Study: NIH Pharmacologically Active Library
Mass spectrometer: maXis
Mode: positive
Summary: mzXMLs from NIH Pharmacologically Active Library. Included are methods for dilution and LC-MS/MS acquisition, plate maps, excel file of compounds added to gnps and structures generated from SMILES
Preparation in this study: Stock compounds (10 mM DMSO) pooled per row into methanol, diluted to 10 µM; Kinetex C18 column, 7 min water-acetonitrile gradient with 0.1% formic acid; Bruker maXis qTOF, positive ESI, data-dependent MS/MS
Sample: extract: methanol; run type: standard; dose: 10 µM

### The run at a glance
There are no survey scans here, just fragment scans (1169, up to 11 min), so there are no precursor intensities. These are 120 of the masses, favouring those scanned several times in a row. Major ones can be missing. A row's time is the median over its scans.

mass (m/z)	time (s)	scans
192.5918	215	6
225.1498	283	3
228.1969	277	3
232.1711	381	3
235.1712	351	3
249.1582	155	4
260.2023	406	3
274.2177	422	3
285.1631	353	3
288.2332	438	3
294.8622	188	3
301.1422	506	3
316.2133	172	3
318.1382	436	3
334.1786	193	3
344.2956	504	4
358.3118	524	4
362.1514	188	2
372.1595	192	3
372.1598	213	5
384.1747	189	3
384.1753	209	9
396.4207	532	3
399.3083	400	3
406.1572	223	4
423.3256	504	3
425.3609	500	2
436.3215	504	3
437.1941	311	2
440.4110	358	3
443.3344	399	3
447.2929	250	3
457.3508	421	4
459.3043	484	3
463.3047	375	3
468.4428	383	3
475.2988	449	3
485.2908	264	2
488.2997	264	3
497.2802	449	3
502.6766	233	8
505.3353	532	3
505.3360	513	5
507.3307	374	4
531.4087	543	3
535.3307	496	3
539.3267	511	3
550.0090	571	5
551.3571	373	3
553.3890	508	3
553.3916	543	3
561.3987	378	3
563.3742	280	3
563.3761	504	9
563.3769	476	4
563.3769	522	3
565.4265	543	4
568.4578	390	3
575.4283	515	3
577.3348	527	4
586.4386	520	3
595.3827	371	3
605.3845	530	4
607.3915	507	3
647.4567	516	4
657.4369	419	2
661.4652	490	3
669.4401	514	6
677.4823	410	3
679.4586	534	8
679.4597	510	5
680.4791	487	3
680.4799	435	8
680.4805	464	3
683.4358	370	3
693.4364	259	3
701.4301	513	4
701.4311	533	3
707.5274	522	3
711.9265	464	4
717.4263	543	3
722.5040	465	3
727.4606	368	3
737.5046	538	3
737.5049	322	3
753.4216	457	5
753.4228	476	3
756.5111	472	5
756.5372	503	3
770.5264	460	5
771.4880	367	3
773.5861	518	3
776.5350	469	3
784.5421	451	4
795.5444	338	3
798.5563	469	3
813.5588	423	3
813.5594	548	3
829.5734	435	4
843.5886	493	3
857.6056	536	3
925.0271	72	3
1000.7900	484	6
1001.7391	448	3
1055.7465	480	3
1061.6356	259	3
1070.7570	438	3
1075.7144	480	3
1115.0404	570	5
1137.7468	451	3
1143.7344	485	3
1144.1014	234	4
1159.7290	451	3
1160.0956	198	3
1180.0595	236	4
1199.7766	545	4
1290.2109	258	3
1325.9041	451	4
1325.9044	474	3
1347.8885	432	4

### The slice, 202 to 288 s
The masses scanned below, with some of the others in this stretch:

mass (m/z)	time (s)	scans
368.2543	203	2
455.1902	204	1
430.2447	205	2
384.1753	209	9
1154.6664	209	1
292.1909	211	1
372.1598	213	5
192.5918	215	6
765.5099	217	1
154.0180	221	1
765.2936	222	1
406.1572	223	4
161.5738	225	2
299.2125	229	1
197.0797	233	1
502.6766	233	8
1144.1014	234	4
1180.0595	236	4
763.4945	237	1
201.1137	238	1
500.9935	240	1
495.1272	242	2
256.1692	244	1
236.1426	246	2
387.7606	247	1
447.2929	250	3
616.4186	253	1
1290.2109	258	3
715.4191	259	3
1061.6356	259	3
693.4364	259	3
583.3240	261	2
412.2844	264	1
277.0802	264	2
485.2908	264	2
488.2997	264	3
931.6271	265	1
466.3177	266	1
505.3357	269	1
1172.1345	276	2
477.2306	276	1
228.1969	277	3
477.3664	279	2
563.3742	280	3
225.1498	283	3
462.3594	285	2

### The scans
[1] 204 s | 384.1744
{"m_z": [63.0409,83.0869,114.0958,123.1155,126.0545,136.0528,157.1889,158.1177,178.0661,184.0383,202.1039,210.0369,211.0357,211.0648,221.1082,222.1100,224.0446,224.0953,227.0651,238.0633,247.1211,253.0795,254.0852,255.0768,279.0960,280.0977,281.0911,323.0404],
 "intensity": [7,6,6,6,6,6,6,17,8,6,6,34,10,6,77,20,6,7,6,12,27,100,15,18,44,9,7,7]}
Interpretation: [M+H]+ of C21H25N3O2S: Quetiapine, OCCOCCN1CCN(C2=Nc3ccccc3Sc3ccccc32)CC1, or an isomer much like it.
Ranked candidates for C21H25N3O2S [M+H]+:
  Quetiapine, OCCOCCN1CCN(C2=Nc3ccccc3Sc3ccccc32)CC1, p=0.32
  COCC(CO)N1CCN(C2=Nc3ccccc3Sc3ccccc32)CC1, p=0.04
  none of these, p=0.64
Peaks:
  83.0869: C6H11+
  123.1155: C9H15+
  126.0545: C6H8NO2+
  136.0528: C3H10N3OS+
  158.1177: C8H16NO2+
  184.0383: C11H6NO2+
  210.0369: C13H8NS+ loss of C8H18N2O2
  227.0651: C13H11N2S+ loss of C8H15NO2
  238.0633: C10H12N3O2S+ loss of C11H14
  247.1211: C17H15N2+ loss of C4H11NO2S
  253.0795: C15H13N2S+ loss of C6H13NO2
  279.0960: C17H15N2S+ loss of C4H11NO2

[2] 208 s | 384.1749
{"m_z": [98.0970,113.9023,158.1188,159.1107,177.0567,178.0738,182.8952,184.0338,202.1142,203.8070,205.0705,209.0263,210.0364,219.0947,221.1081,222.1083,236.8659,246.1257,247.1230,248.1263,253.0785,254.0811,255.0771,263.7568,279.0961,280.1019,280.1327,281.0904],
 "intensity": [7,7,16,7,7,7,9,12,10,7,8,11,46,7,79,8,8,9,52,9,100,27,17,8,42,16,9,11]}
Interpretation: [M+H]+ of C21H25N3O2S: Quetiapine, OCCOCCN1CCN(C2=Nc3ccccc3Sc3ccccc32)CC1, or an isomer much like it. Class: Benzothiazepines.
Ranked candidates for C21H25N3O2S [M+H]+:
  Quetiapine, OCCOCCN1CCN(C2=Nc3ccccc3Sc3ccccc32)CC1, p=0.32
  COCC(CO)N1CCN(C2=Nc3ccccc3Sc3ccccc32)CC1, p=0.06
  none of these, p=0.62
Peaks:
  98.0970: C6H12N+
  158.1188: C8H16NO2+
  159.1107: C7H15N2O2+
  210.0364: C13H8NS+ loss of C8H18N2O2
  219.0947: C12H15N2S+ loss of C9H11NO2
  253.0785: C15H13N2S+ loss of C6H13NO2
  279.0961: C17H15N2S+ loss of C4H11NO2

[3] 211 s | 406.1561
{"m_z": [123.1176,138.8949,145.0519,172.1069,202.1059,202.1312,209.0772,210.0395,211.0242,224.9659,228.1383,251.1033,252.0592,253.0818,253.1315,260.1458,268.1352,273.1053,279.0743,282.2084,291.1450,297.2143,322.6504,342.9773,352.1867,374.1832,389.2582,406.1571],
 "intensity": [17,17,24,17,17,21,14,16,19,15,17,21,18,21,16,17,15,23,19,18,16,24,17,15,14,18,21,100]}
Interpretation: [M+Na]+ of C21H25N3O2S: Quetiapine, OCCOCCN1CCN(C2=Nc3ccccc3Sc3ccccc32)CC1, or an isomer much like it. Class: Benzothiazepines. Another ion of the same compound would help confirm this.
Peaks:
  123.1176: C9H15+
  252.0592: C14H10N3S+ loss of C7H15NaO2
  374.1832: C21H25N3NaO2+ loss of S
  406.1571: C21H25N3NaO2S+ (precursor)

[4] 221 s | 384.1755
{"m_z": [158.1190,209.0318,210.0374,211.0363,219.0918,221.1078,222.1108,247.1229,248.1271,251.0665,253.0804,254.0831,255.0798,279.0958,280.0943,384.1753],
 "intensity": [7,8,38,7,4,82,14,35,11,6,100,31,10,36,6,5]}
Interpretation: [M+H]+ of C21H25N3O2S, probably Quetiapine, OCCOCCN1CCN(C2=Nc3ccccc3Sc3ccccc32)CC1.
Ranked candidates for C21H25N3O2S [M+H]+:
  Quetiapine, OCCOCCN1CCN(C2=Nc3ccccc3Sc3ccccc32)CC1, p=0.90
  none of these, p=0.10
Peaks:
  158.1190: C8H16NO2+
  210.0374: C13H8NS+ (piece *C1=Nc2ccccc2Sc2ccccc21)
  253.0804: C15H13N2S+ loss of C6H13NO2
  279.0958: C17H15N2S+ loss of C4H11NO2
  384.1753: C21H26N3O2S+ (precursor)

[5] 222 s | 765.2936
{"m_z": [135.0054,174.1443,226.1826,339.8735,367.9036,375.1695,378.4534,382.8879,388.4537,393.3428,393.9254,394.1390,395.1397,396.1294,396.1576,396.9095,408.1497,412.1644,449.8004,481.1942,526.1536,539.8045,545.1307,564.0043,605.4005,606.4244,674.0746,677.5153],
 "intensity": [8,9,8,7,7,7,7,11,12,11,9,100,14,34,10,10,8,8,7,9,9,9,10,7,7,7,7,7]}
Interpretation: Likely Trazodone, O=c1n(CCCN2CCN(c3cccc(Cl)c3)CC2)nc2ccccn12 or a close isomer (C19H22ClN5O, [2M+Na]+). Another ion of the same compound would help confirm this.

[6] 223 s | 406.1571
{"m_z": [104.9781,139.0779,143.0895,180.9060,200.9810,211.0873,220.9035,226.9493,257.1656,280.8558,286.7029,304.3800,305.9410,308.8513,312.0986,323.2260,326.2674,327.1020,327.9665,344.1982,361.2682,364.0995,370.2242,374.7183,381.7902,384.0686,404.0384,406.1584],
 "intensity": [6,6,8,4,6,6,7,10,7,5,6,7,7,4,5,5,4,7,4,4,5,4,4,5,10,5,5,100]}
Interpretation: Ion formula C21H25N3NaO2S+; adduct and structure open. Another ion of the same compound would help confirm this.

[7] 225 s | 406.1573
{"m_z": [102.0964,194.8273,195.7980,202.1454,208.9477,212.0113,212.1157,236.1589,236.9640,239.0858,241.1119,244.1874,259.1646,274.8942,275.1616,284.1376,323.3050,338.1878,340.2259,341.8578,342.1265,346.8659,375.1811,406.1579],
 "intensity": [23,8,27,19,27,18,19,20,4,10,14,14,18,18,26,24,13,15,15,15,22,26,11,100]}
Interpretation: Ion formula C21H25N3NaO2S+; adduct and structure open. Another ion of the same compound would help confirm this.

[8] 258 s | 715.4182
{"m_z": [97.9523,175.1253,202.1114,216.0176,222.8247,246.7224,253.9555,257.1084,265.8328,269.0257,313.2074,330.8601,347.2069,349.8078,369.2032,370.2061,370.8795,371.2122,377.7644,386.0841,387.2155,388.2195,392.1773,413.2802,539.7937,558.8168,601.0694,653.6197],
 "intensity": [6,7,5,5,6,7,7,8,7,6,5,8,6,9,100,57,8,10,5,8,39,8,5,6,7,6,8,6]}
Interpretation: Ion formula C42H60NaO8+; adduct and structure open.

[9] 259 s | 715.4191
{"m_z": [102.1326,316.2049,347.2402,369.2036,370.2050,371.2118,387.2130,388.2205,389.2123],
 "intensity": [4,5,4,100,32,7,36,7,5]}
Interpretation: Ion formula probably C42H60NaO8+.
Peaks:
  347.2402: C18H35O6+

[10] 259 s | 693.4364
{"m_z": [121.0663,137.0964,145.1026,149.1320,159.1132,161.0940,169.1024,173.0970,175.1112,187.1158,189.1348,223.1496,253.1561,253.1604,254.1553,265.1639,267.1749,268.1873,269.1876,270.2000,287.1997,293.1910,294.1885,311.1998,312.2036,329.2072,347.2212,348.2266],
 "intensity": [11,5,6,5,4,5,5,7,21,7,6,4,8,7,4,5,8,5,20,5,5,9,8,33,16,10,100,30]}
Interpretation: Ion formula C42H61O8+; adduct and structure open.
Peaks:
  121.0663: C8H9O+
  137.0964: C9H13O+
  145.1026: C11H13+
  149.1320: C11H17+
  161.0940: C11H13O+
  169.1024: C13H13+
  173.0970: C12H13O+
  175.1112: C12H15O+
  223.1496: C17H19+
  253.1561: C18H21O+
  253.1604: C18H21O+
  265.1639: C12H25O6+
  267.1749: C19H23O+
  269.1876: C19H25O+
  287.1997: C19H27O2+
  293.1910: C21H25O+
  311.1998: C21H27O2+
  329.2072: C21H29O3+
  347.2212: C21H31O4+

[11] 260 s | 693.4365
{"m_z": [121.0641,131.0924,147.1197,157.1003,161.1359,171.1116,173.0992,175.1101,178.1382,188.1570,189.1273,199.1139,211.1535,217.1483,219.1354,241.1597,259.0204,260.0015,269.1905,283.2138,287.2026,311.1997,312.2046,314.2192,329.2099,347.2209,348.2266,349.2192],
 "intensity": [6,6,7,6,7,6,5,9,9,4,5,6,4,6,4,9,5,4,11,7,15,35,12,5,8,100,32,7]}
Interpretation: Ion formula C42H61O8+; adduct and structure open.
Peaks:
  121.0641: C8H9O+
  157.1003: C12H13+
  175.1101: C12H15O+
  189.1273: C13H17O+
  219.1354: C14H19O2+
  241.1597: C17H21O+
  259.0204: C13H7O6+
  269.1905: C19H25O+
  287.2026: C19H27O2+
  311.1997: C21H27O2+
  329.2099: C21H29O3+
  347.2209: C21H31O4+

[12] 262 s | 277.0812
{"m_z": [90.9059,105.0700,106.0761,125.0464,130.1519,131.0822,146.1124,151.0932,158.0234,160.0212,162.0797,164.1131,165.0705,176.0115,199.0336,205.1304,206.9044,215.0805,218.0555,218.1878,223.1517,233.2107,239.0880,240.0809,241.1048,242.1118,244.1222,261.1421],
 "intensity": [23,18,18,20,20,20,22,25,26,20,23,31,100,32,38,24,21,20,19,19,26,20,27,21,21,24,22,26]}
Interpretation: Ion formula probably C19H14Cl+. A better scan would help confirm this. Much of the strong signal is not assigned to this ion.

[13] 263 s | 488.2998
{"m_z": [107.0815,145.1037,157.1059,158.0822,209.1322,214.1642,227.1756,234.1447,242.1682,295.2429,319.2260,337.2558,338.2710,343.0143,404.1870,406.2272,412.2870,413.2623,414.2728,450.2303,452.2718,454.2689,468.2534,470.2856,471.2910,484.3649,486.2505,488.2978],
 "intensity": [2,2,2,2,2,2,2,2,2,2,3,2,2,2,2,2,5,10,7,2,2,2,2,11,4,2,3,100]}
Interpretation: Tentatively glycocholic acid, CC(CCC(=O)NCC(=O)O)C1CCC2C3C(O)CC4CC(O)CCC4(C)C3CC(O)C12C or a related isomer (C26H43NO6, [M+Na]+). Class: Steroids and steroid derivatives.
Peaks:
  158.0822: C7H12NO3+
  209.1322: C16H17+
  234.1447: C12H21NNaO2+
  295.2429: C22H31+
  337.2558: C17H37O6+ loss of C9H6NNa
  338.2710: C20H36NO3+ loss of C6H7NaO3
  412.2870: C26H38NO3+
  413.2623: C24H38NaO4+ loss of C2H5NO2
  470.2856: C26H41NNaO5+ loss of H2O
  488.2978: C26H43NNaO6+ (precursor)

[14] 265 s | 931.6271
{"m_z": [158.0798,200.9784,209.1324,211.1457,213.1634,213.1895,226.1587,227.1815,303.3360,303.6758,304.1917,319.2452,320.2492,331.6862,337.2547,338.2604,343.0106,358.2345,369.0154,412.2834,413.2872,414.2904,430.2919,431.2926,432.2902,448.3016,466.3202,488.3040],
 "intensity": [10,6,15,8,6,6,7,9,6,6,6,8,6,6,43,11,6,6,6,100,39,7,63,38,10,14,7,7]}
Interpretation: Ion formula C52H87N2O12+; adduct and structure open.
Peaks:
  158.0798: C7H12NO3+
  209.1324: C16H17+
  213.1634: C16H21+
  226.1587: C16H20N+
  227.1815: C17H23+
  304.1917: C18H26NO3+
  319.2452: C17H35O5+
  358.2345: C22H32NO3+
  412.2834: C26H38NO3+
  430.2919: C26H40NO4+

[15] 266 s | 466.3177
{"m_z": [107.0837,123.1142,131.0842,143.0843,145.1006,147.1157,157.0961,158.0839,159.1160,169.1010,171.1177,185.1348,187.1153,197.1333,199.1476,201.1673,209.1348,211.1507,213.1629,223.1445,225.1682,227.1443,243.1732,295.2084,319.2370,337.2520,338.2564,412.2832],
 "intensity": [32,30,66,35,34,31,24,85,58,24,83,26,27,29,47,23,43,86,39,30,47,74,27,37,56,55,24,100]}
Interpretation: Appears at about the same time as scan 13, and together they fit one molecule, C26H43NO6, as [M+Na]+ there and [M+H]+ here. [M+H]+ of C26H43NO6; best candidate, uncertain: glycocholic acid, CC(CCC(=O)NCC(=O)O)C1CCC2C3C(O)CC4CC(O)CCC4(C)C3CC(O)C12C.
Ranked candidates for C26H43NO6 [M+H]+:
  glycocholic acid, CC(CCC(=O)NCC(=O)O)C1CCC2C3C(O)CC4CC(O)CCC4(C)C3CC(O)C12C, p=0.52
  CC(CCC(=O)NCC(=O)O)C1CCC2C3(O)CCC4CC(O)CCC4(C)C3CC(O)C12C, p=0.11
  CC(CCC(=O)O)C1CCC2C3C(O)CC4CC(O)CC(C(=O)CN)C4(C)C3CC(O)C12C, p=0.05
  CC(CCC(=O)NCC(=O)O)C1CCC2C3CC(O)C4C(O)CCCC4(C)C3CC(O)C12C, p=0.04
  CC(CCC(=O)NCC(=O)O)C1CCC2C3CC(O)C4CC(O)CCC4(C)C3CC(O)C12C, p=0.03
  none of these, p=0.25
Peaks:
  107.0837: C8H11+
  131.0842: C10H11+
  143.0843: C11H11+
  145.1006: C11H13+
  147.1157: C11H15+
  159.1160: C12H15+
  169.1010: C13H13+
  171.1177: C13H15+
  197.1333: C15H17+
  199.1476: C15H19+
  213.1629: C16H21+
  227.1443: C16H19O+
  243.1732: C17H23O+
  295.2084: C14H31O6+ loss of C12H13N
  337.2520: C24H33O+
  412.2832: C26H38NO3+ loss of 3 H2O

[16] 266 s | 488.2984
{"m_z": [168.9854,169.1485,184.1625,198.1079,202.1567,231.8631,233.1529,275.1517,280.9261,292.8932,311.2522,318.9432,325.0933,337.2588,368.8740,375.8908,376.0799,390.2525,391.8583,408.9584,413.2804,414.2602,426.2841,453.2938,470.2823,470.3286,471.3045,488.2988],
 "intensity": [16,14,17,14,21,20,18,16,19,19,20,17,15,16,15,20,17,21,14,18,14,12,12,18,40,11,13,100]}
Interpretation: Ion formula C26H43NNaO6+; adduct and structure open. A better scan would help confirm this.

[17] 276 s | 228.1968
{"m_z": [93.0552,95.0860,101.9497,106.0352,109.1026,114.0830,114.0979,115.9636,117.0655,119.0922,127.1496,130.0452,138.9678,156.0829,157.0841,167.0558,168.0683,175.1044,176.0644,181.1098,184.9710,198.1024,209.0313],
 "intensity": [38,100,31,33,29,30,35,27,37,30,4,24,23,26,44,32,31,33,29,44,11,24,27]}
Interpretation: Ion formula probably C13H26NO2+. A better scan would help confirm this. Much of the strong signal is not assigned to this ion.

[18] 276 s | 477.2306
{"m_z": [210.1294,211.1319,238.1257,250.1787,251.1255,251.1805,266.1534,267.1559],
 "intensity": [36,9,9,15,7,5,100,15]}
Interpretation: Best structure, with high confidence: Loperamide, CN(C)C(=O)C(CCN1CCC(O)(c2ccc(Cl)cc2)CC1)(c1ccccc1)c1ccccc1 (C29H33ClN2O2, [M+H]+).
Ranked candidates for C29H33ClN2O2 [M+H]+:
  Loperamide, CN(C)C(=O)C(CCN1CCC(O)(c2ccc(Cl)cc2)CC1)(c1ccccc1)c1ccccc1, p=0.94
  none of these, p=0.06
Peaks:
  210.1294: C15H16N+
  250.1787: C15H24NO2+
  266.1534: C18H20NO+ (piece *CCC(C(=O)N(C)C)(c1ccccc1)c1ccccc1)

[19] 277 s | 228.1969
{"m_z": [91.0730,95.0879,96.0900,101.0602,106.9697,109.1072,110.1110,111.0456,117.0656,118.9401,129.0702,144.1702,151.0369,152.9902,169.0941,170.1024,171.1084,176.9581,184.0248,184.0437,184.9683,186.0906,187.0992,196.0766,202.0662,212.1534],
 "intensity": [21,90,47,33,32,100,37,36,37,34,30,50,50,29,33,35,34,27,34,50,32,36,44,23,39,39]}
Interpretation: Ion formula probably C13H26NO2+. A better scan would help confirm this. Much of the strong signal is not assigned to this ion.

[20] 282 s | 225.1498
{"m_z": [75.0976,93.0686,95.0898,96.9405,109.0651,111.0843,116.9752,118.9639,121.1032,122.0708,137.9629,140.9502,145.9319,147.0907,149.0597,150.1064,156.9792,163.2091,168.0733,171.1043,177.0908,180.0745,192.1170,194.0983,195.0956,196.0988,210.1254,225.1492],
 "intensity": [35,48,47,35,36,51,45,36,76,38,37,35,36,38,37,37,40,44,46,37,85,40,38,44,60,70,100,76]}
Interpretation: Ion formula probably C13H21O3+. A better scan would help confirm this. Much of the strong signal is not assigned to this ion.

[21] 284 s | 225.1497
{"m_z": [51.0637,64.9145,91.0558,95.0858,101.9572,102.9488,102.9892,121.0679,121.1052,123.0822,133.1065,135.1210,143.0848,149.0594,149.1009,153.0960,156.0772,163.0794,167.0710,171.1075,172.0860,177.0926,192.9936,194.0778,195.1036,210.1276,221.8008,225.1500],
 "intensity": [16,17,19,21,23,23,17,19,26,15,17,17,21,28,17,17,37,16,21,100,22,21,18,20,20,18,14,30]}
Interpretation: Ion formula probably C13H21O3+. A better scan would help confirm this. Much of the strong signal is not assigned to this ion.

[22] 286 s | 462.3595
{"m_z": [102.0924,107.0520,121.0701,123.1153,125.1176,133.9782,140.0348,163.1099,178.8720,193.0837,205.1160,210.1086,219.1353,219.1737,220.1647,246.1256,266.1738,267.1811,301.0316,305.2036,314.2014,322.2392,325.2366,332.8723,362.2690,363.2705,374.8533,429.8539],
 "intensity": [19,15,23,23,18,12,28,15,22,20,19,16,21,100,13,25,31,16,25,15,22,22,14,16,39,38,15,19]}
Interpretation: Ion formula probably C28H48NO4+.
Peaks:
  102.0924: C5H12NO+
  123.1153: C9H15+
  140.0348: C6H6NO3+
  163.1099: C11H15O+
  193.0837: C11H13O3+
  219.1353: C14H19O2+
  219.1737: C15H23O+
  266.1738: C15H24NO3+ loss of C13H24O
  322.2392: C19H32NO3+ loss of C9H16O
  325.2366: C19H33O4+ loss of C9H15N
  362.2690: C22H36NO3+ loss of C6H12O
  363.2705: C26H35O+

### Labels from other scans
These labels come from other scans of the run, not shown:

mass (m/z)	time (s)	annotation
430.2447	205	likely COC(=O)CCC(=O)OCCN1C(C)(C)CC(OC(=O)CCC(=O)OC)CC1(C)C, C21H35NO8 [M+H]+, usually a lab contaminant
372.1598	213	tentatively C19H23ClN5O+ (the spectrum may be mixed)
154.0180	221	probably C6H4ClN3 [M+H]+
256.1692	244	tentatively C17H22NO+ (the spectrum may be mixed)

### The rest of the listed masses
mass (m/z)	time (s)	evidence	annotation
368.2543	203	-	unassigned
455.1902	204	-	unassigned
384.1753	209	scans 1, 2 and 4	Quetiapine or an isomer, C21H25N3O2S [M+H]+
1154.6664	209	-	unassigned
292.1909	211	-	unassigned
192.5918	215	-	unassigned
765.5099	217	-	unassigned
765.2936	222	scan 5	likely Trazodone or an isomer, C19H22ClN5O [2M+Na]+
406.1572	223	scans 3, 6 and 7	likely Quetiapine or an isomer, C21H25N3O2S [M+Na]+
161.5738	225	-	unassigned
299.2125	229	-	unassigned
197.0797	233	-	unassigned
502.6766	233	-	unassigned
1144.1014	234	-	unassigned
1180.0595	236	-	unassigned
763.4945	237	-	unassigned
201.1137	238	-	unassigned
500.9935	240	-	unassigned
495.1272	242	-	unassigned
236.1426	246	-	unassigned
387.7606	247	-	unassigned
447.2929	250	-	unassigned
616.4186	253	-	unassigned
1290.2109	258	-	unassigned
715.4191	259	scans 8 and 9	C42H60NaO8+
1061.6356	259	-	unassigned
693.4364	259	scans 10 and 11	C42H61O8+
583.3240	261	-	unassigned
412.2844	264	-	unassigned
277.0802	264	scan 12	tentatively C19H14Cl+ (the spectrum may be mixed)
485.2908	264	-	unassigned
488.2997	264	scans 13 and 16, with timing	probably [M+Na]+ of the molecule that gives 466.3177 (tentatively glycocholic acid)
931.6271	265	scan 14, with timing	probably [2M+H]+ of the molecule that gives 466.3177 (tentatively glycocholic acid)
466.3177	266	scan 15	tentatively glycocholic acid, C26H43NO6 [M+H]+
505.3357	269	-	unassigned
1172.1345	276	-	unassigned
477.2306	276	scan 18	Loperamide, C29H33ClN2O2 [M+H]+
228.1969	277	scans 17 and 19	tentatively C13H26NO2+ (the spectrum may be mixed)
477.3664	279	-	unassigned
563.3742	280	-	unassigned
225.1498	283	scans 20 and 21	tentatively C13H21O3+ (the spectrum may be mixed)
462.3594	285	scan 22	tentatively C28H48NO4+

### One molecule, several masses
- At 266 s, 3 masses probably come from one molecule, tentatively glycocholic acid (C26H43NO6): 466.3177 [M+H]+, 488.2997 [M+Na]+ and 931.6271 [2M+H]+.